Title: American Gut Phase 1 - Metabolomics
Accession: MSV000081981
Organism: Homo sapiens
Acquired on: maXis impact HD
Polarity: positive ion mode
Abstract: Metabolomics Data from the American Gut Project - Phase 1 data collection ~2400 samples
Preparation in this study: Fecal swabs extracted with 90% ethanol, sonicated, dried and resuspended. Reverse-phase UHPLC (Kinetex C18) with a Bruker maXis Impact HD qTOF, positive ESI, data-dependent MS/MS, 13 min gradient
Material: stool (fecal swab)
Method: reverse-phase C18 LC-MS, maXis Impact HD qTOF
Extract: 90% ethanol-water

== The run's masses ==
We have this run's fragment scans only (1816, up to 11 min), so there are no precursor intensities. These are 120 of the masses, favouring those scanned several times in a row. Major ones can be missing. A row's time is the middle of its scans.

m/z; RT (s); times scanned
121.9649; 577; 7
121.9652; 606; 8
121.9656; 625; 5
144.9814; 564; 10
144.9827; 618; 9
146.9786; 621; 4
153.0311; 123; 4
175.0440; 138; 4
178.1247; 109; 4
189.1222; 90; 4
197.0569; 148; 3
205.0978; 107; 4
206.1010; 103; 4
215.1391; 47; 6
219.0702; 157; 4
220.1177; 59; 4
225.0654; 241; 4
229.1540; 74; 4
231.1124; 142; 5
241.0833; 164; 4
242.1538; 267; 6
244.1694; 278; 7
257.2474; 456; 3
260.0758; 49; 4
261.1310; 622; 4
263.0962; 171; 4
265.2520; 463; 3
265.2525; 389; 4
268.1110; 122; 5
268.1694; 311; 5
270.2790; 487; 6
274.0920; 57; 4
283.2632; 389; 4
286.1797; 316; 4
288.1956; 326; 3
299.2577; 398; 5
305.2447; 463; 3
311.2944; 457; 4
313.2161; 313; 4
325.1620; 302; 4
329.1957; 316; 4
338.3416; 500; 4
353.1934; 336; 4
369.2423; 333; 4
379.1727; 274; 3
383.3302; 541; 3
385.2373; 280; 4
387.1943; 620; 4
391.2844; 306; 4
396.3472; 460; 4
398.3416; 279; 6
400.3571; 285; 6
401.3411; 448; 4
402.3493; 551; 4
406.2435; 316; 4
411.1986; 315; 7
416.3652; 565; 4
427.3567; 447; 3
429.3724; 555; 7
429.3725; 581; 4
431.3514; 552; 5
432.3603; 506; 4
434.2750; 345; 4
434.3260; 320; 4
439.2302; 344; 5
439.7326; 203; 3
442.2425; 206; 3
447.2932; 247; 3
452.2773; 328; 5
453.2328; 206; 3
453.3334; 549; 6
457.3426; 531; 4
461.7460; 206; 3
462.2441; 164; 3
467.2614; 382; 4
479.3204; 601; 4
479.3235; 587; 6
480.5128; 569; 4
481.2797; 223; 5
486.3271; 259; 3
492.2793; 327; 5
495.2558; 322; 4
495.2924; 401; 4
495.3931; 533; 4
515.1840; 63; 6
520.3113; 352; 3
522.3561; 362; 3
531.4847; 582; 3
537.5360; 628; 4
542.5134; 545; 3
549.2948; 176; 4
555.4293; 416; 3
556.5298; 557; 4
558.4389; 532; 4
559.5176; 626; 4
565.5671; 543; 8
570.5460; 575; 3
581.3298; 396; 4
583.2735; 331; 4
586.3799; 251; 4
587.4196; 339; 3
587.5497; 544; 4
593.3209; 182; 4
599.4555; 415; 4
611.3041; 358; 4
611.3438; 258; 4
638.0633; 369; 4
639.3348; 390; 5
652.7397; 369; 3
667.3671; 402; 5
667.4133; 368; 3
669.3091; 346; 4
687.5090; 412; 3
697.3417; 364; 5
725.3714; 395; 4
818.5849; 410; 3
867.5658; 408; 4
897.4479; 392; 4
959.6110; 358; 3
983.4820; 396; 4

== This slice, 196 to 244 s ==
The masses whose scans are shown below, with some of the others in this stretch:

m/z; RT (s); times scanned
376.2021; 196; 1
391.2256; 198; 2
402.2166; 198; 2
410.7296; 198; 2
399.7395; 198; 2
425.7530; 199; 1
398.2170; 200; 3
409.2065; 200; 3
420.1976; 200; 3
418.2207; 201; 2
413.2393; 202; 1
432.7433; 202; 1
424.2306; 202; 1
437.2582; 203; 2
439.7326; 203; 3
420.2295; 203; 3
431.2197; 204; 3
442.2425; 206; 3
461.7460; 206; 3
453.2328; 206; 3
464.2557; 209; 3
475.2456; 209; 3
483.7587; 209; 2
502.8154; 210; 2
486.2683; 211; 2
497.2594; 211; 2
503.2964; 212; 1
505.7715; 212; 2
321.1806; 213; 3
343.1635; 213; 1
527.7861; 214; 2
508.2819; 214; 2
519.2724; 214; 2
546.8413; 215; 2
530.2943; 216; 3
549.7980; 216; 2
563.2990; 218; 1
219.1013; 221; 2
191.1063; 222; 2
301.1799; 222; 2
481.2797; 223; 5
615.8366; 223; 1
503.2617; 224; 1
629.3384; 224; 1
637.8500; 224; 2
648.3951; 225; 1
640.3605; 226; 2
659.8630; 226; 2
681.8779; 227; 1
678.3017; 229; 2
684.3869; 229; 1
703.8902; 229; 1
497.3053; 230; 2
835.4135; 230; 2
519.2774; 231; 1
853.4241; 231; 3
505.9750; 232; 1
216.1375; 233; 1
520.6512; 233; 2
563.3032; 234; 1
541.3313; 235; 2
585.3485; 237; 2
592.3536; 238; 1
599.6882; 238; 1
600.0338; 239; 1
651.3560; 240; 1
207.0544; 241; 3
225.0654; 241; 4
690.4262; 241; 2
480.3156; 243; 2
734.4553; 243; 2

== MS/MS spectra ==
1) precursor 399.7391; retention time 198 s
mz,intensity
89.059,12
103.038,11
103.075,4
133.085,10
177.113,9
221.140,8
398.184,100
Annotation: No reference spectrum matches. No confident formula. Low-mass fragments fit 103.038 C4H7O3+, 89.059 C4H9O2+.

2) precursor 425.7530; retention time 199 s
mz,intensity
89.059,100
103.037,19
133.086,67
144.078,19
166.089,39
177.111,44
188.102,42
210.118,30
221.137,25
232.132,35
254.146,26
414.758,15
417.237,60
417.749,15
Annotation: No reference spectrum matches. No confident formula. Low-mass fragments fit 133.086 C6H13O3+, 89.059 C4H9O2+. Often a marker: 133.086 (polyethylene glycol unit), 89.059 (polyethylene glycol unit); isomers are possible.

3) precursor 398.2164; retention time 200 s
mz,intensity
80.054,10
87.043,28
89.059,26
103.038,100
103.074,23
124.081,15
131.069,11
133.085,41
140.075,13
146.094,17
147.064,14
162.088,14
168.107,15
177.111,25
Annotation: Probably not a sample metabolite as such: magnesium adduct ion, MgC16H37NO6Cl+. Estimated probability 0.57.

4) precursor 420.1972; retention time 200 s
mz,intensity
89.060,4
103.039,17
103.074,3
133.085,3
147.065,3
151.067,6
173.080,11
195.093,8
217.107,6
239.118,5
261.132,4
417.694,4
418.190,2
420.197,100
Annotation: Probably not a sample metabolite as such: magnesium adduct ion, MgC16H33N4O5Cl+. Estimated probability 0.52.

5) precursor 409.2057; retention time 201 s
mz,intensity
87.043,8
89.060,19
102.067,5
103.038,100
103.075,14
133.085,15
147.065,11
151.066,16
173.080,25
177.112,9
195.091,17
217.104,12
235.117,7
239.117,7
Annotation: Ion formula probably C18H33O10+. Estimated probability 0.81.
Annotated peaks:
- m/z 87.043 C4H7O2+
- m/z 89.060 C4H9O2+
- m/z 103.038 C4H7O3+
- m/z 103.075 C5H11O2+
- m/z 133.085 C6H13O3+
- m/z 147.065 C6H11O4+
- m/z 173.080 C8H13O4+
- m/z 177.112 C8H17O4+
- m/z 235.117 C10H19O6+

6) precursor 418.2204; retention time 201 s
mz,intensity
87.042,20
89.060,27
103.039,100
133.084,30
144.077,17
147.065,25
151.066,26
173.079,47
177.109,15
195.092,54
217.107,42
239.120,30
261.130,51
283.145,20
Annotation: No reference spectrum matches. No confident formula. Low-mass fragments fit 103.039 C4H7O3+, 89.060 C4H9O2+. Often a marker: 89.060 (polyethylene glycol unit); isomers are possible.

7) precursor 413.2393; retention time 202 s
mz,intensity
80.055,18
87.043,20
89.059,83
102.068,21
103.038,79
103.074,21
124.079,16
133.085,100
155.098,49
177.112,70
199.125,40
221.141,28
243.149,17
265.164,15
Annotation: Probably not a sample metabolite as such: magnesium adduct ion, MgC15H39N3O6S+. Estimated probability 0.61.

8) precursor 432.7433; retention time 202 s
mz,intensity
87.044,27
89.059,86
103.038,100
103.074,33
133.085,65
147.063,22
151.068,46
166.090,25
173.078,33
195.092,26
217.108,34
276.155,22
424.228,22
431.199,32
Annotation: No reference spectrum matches. No confident formula. Low-mass fragments fit 103.038 C4H7O3+, 89.059 C4H9O2+, 87.044 C4H7O2+. Often a marker: 89.059 (polyethylene glycol unit); isomers are possible.

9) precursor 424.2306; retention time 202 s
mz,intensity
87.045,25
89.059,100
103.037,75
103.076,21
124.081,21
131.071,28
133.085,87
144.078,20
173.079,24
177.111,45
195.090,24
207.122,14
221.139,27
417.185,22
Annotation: Probably not a sample metabolite as such: magnesium adduct ion, MgC16H37N4O5Cl+. Estimated probability 0.66.

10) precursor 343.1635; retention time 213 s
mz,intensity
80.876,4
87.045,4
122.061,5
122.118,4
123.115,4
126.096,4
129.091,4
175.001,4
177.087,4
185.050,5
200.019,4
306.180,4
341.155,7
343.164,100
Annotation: Ion formula probably C17H24N2NaO4+. Another ion of the same compound would help confirm this.

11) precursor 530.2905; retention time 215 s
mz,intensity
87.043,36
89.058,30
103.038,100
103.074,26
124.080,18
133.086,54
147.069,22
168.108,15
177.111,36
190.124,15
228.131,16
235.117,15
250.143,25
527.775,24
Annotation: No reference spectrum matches. No confident formula. Low-mass fragments fit 133.086 C6H13O3+, 103.038 C4H7O3+. Often a marker: 133.086 (polyethylene glycol unit); isomers are possible.

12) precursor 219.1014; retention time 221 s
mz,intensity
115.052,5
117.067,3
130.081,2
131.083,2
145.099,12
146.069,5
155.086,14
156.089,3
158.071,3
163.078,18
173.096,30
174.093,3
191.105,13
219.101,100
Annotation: Ion formula C13H15O3+; adduct and structure open. This scan alone may not settle the call.

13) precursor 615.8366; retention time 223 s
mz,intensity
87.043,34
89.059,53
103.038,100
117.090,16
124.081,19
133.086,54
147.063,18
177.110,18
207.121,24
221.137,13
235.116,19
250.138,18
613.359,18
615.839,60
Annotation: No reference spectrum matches. No confident formula. Low-mass fragments fit 103.038 C4H7O3+, 89.059 C4H9O2+, 87.043 C4H7O2+. Often a marker: 89.059 (polyethylene glycol unit); isomers are possible.

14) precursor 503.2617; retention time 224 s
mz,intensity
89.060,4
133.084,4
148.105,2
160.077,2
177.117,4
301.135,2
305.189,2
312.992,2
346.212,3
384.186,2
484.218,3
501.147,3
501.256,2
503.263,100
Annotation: Ion formula probably C26H40NaO8+. This scan alone may not settle the call.

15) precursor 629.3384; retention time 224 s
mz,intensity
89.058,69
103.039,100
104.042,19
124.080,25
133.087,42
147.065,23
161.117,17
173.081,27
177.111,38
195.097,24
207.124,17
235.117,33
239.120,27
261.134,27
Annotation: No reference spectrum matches. No confident formula. Low-mass fragments fit 161.117 C8H17O3+, 103.039 C4H7O3+, 89.058 C4H9O2+. Often a marker: 89.058 (polyethylene glycol unit); isomers are possible.

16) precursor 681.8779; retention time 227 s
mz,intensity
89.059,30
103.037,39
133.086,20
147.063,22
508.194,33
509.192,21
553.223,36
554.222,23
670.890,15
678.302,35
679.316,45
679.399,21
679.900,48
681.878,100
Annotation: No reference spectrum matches. No confident formula. Low-mass fragments fit 133.086 C6H13O3+, 89.059 C4H9O2+. Often a marker: 133.086 (polyethylene glycol unit), 89.059 (polyethylene glycol unit); isomers are possible.

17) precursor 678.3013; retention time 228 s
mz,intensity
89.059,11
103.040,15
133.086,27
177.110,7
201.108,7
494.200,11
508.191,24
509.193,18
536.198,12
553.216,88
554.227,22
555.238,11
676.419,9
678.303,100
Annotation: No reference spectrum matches. No confident formula. Low-mass fragments fit 133.086 C6H13O3+, 89.059 C4H9O2+. Often a marker: 133.086 (polyethylene glycol unit); isomers are possible.

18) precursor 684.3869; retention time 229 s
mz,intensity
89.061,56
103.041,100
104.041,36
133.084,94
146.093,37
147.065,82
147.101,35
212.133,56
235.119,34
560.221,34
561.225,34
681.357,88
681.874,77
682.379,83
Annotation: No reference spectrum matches. No confident formula. Low-mass fragments fit 147.101 C7H15O3+.

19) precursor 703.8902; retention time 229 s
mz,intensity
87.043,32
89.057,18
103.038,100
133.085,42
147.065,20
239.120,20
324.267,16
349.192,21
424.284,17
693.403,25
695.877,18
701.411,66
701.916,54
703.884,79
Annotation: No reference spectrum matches. No confident formula. Low-mass fragments fit 103.038 C4H7O3+, 87.043 C4H7O2+.

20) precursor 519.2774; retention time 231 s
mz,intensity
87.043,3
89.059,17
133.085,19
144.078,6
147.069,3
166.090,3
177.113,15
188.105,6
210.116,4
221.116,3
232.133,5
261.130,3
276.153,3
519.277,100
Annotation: Ion formula probably C25H43O11+. This scan alone may not settle the call. Estimated probability 0.88.
Possible structures for C25H42O11 [M+H]+ (probability):
- O=Cc1ccc(OCCOCCOCCOCCOCCOCCOCCOCCOCCO)cc1 (17%)
- something else (83%)
Annotated peaks:
- m/z 87.043 C4H7O2+
- m/z 89.059 C4H9O2+
- m/z 133.085 C6H13O3+
- m/z 177.113 C8H17O4+
- m/z 221.116 C13H17O3+
- m/z 519.277 C25H43O11+ (precursor)

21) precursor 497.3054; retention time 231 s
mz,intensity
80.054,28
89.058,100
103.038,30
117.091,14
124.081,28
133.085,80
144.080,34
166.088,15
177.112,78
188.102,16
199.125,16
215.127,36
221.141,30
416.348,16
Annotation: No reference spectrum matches. No confident formula. Low-mass fragments fit 144.080 C10H10N+, 103.038 C4H7O3+, 89.058 C4H9O2+. Often a marker: 89.058 (polyethylene glycol unit); isomers are possible.

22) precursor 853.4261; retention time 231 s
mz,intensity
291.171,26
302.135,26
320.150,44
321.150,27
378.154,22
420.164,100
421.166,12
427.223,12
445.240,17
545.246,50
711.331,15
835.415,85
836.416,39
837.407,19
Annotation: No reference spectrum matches. No confident formula. Mass differences fit H2O to 835.415.

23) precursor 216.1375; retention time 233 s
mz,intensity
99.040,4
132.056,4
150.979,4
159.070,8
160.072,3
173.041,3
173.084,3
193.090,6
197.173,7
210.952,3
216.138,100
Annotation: Ion formula C14H18NO+; adduct and structure open. This scan alone may not settle the call.

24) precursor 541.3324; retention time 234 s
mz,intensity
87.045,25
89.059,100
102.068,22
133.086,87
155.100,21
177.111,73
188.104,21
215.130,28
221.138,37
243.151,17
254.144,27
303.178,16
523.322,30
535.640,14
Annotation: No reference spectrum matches. No confident formula. Mass differences fit H2O to 523.322. Low-mass fragments fit 133.086 C6H13O3+, 89.059 C4H9O2+. Often a marker: 133.086 (polyethylene glycol unit), 89.059 (polyethylene glycol unit); isomers are possible.

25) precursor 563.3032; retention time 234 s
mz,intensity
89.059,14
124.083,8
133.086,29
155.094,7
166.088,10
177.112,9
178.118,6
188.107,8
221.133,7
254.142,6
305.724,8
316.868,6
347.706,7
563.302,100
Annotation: Ion formula probably C25H48NaO12+. Another ion of the same compound would help confirm this.

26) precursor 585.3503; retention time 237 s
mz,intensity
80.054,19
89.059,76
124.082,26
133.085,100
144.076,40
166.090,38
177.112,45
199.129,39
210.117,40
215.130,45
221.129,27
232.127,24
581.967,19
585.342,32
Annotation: Ion formula probably C27H53O13+. This scan alone may not settle the call.

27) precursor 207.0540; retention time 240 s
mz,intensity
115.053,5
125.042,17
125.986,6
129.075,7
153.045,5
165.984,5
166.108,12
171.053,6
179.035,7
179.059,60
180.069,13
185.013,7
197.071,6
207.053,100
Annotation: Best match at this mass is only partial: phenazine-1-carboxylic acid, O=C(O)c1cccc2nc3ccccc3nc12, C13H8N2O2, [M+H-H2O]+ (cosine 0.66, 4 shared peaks). No confident formula. Mass differences fit CO to 179.059. Low-mass fragments fit 115.053 C9H7+.

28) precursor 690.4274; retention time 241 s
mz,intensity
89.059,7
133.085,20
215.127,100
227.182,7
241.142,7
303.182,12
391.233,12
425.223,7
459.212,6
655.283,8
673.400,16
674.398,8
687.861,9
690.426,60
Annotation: C31H64NO15+; most likely C31H60O15 as [M+NH4]+. No structure assigned. This scan alone may not settle the call. Estimated probability 0.87.
Possible structures for C31H60O15 [M+NH4]+ (probability):
- O=C(O)CCCCCCCC(=O)OCCOCCOCCOCCOCCOCCOCCOCCOCCOCCOCCO (in silico) (16%)
- something else (84%)
Annotated peaks:
- m/z 89.059 C4H9O2+
- m/z 133.085 C6H13O3+
- m/z 215.127 C11H19O4+
- m/z 241.142 C13H21O4+
- m/z 303.182 C18H25NO3+•
- m/z 673.400 C31H61O15+
- m/z 690.426 C31H64NO15+ (precursor)

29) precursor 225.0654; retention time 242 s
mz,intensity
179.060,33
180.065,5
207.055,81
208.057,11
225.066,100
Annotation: Putatively phenazine-1-carboxylic acid (C13H8N2O2, [M+H]+): O=C(O)c1cccc2nc3ccccc3nc12.
Annotated peaks:
- m/z 179.060 C12H7N2+
- m/z 207.055 C13H7N2O+
- m/z 225.066 C13H9N2O2+ (precursor)

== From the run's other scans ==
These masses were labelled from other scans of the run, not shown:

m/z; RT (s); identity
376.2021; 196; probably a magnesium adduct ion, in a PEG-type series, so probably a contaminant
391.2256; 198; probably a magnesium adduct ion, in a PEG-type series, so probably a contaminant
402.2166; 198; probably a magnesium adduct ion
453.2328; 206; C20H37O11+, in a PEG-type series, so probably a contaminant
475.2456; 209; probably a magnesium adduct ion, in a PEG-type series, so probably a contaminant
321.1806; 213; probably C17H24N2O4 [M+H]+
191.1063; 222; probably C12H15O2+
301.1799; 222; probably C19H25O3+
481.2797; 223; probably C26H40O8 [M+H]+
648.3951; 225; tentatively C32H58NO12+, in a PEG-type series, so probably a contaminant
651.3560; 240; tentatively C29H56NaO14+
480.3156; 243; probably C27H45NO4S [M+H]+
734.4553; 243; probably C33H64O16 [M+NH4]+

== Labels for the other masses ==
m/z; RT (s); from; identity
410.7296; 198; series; likely a PEG-type polymer or detergent, one of a series 44.026 Da apart in neutral mass
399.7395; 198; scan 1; unlabelled
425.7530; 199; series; likely a PEG-type polymer or detergent, one of a series 44.026 Da apart in neutral mass
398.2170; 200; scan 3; probably a magnesium adduct ion, in a PEG-type series, so probably a contaminant
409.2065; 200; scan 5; tentatively C18H33O10+, in a PEG-type series, so probably a contaminant
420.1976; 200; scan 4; probably a magnesium adduct ion, in a PEG-type series, so probably a contaminant
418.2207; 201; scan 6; unlabelled
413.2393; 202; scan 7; probably a magnesium adduct ion, in a PEG-type series, so probably a contaminant
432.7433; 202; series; likely a PEG-type polymer or detergent, one of a series 44.026 Da apart in neutral mass
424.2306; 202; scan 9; probably a magnesium adduct ion
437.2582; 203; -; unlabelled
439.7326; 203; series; likely a PEG-type polymer or detergent, one of a series 44.026 Da apart in neutral mass
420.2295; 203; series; likely a PEG-type polymer or detergent, one of a series 44.026 Da apart in neutral mass
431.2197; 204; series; likely a PEG-type polymer or detergent, one of a series 44.026 Da apart in neutral mass
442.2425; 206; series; likely a PEG-type polymer or detergent, one of a series 44.026 Da apart in neutral mass
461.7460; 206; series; likely a PEG-type polymer or detergent, one of a series 44.026 Da apart in neutral mass
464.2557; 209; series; likely a PEG-type polymer or detergent, one of a series 44.026 Da apart in neutral mass
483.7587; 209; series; likely a PEG-type polymer or detergent, one of a series 44.026 Da apart in neutral mass
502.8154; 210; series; likely a PEG-type polymer or detergent, one of a series 44.026 Da apart in neutral mass
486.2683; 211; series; likely a PEG-type polymer or detergent, one of a series 44.026 Da apart in neutral mass
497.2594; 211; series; likely a PEG-type polymer or detergent, one of a series 44.026 Da apart in neutral mass
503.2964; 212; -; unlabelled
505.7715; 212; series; likely a PEG-type polymer or detergent, one of a series 44.026 Da apart in neutral mass
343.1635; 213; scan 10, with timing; probably [M+Na]+ of the molecule that gives 321.1806 (C17H24N2O4)
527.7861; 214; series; likely a PEG-type polymer or detergent, one of a series 44.026 Da apart in neutral mass
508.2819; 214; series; likely a PEG-type polymer or detergent, one of a series 44.026 Da apart in neutral mass
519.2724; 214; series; likely a PEG-type polymer or detergent, one of a series 44.026 Da apart in neutral mass
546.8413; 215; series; likely a PEG-type polymer or detergent, one of a series 44.026 Da apart in neutral mass
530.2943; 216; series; likely a PEG-type polymer or detergent, one of a series 44.026 Da apart in neutral mass
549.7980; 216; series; likely a PEG-type polymer or detergent, one of a series 44.026 Da apart in neutral mass
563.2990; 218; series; likely a PEG-type polymer or detergent, one of a series 44.026 Da apart in neutral mass
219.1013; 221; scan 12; probably C13H15O3+
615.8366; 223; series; likely a PEG-type polymer or detergent, one of a series 44.026 Da apart in neutral mass
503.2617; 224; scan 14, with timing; probably [M+Na]+ of the molecule that gives 481.2797 (C26H40O8)
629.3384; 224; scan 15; unlabelled
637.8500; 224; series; likely a PEG-type polymer or detergent, one of a series 44.026 Da apart in neutral mass
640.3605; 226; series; likely a PEG-type polymer or detergent, one of a series 44.026 Da apart in neutral mass
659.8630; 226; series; likely a PEG-type polymer or detergent, one of a series 44.026 Da apart in neutral mass
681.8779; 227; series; likely a PEG-type polymer or detergent, one of a series 44.026 Da apart in neutral mass
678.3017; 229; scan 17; unlabelled
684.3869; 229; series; likely a PEG-type polymer or detergent, one of a series 44.026 Da apart in neutral mass
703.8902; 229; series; likely a PEG-type polymer or detergent, one of a series 44.026 Da apart in neutral mass
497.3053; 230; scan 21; unlabelled
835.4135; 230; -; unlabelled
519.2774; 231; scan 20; tentatively C25H43O11+
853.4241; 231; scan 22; unlabelled
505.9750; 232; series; likely a PEG-type polymer or detergent, one of a series 44.026 Da apart in neutral mass
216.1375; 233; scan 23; probably C14H18NO+
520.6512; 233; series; likely a PEG-type polymer or detergent, one of a series 44.026 Da apart in neutral mass
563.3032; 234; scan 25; tentatively C25H48NaO12+
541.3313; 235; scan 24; unlabelled
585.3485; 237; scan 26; tentatively C27H53O13+
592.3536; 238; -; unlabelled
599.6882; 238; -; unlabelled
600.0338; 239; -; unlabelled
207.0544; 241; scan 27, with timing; probably [M+H-H2O]+ of the molecule that gives 225.0654 (putatively phenazine-1-carboxylic acid)
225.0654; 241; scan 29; putatively phenazine-1-carboxylic acid, C13H8N2O2 [M+H]+
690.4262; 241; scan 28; probably C31H60O15 [M+NH4]+

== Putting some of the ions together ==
- At 213 s, 2 masses probably come from one molecule, C17H24N2O4: 321.1806 [M+H]+ and 343.1635 [M+Na]+.
- At 223 s, 2 masses probably come from one molecule, C26H40O8: 481.2797 [M+H]+ and 503.2617 [M+Na]+.
- At 241 s, 2 masses probably come from one molecule, putatively phenazine-1-carboxylic acid (C13H8N2O2): 225.0654 [M+H]+ and 207.0544 [M+H-H2O]+.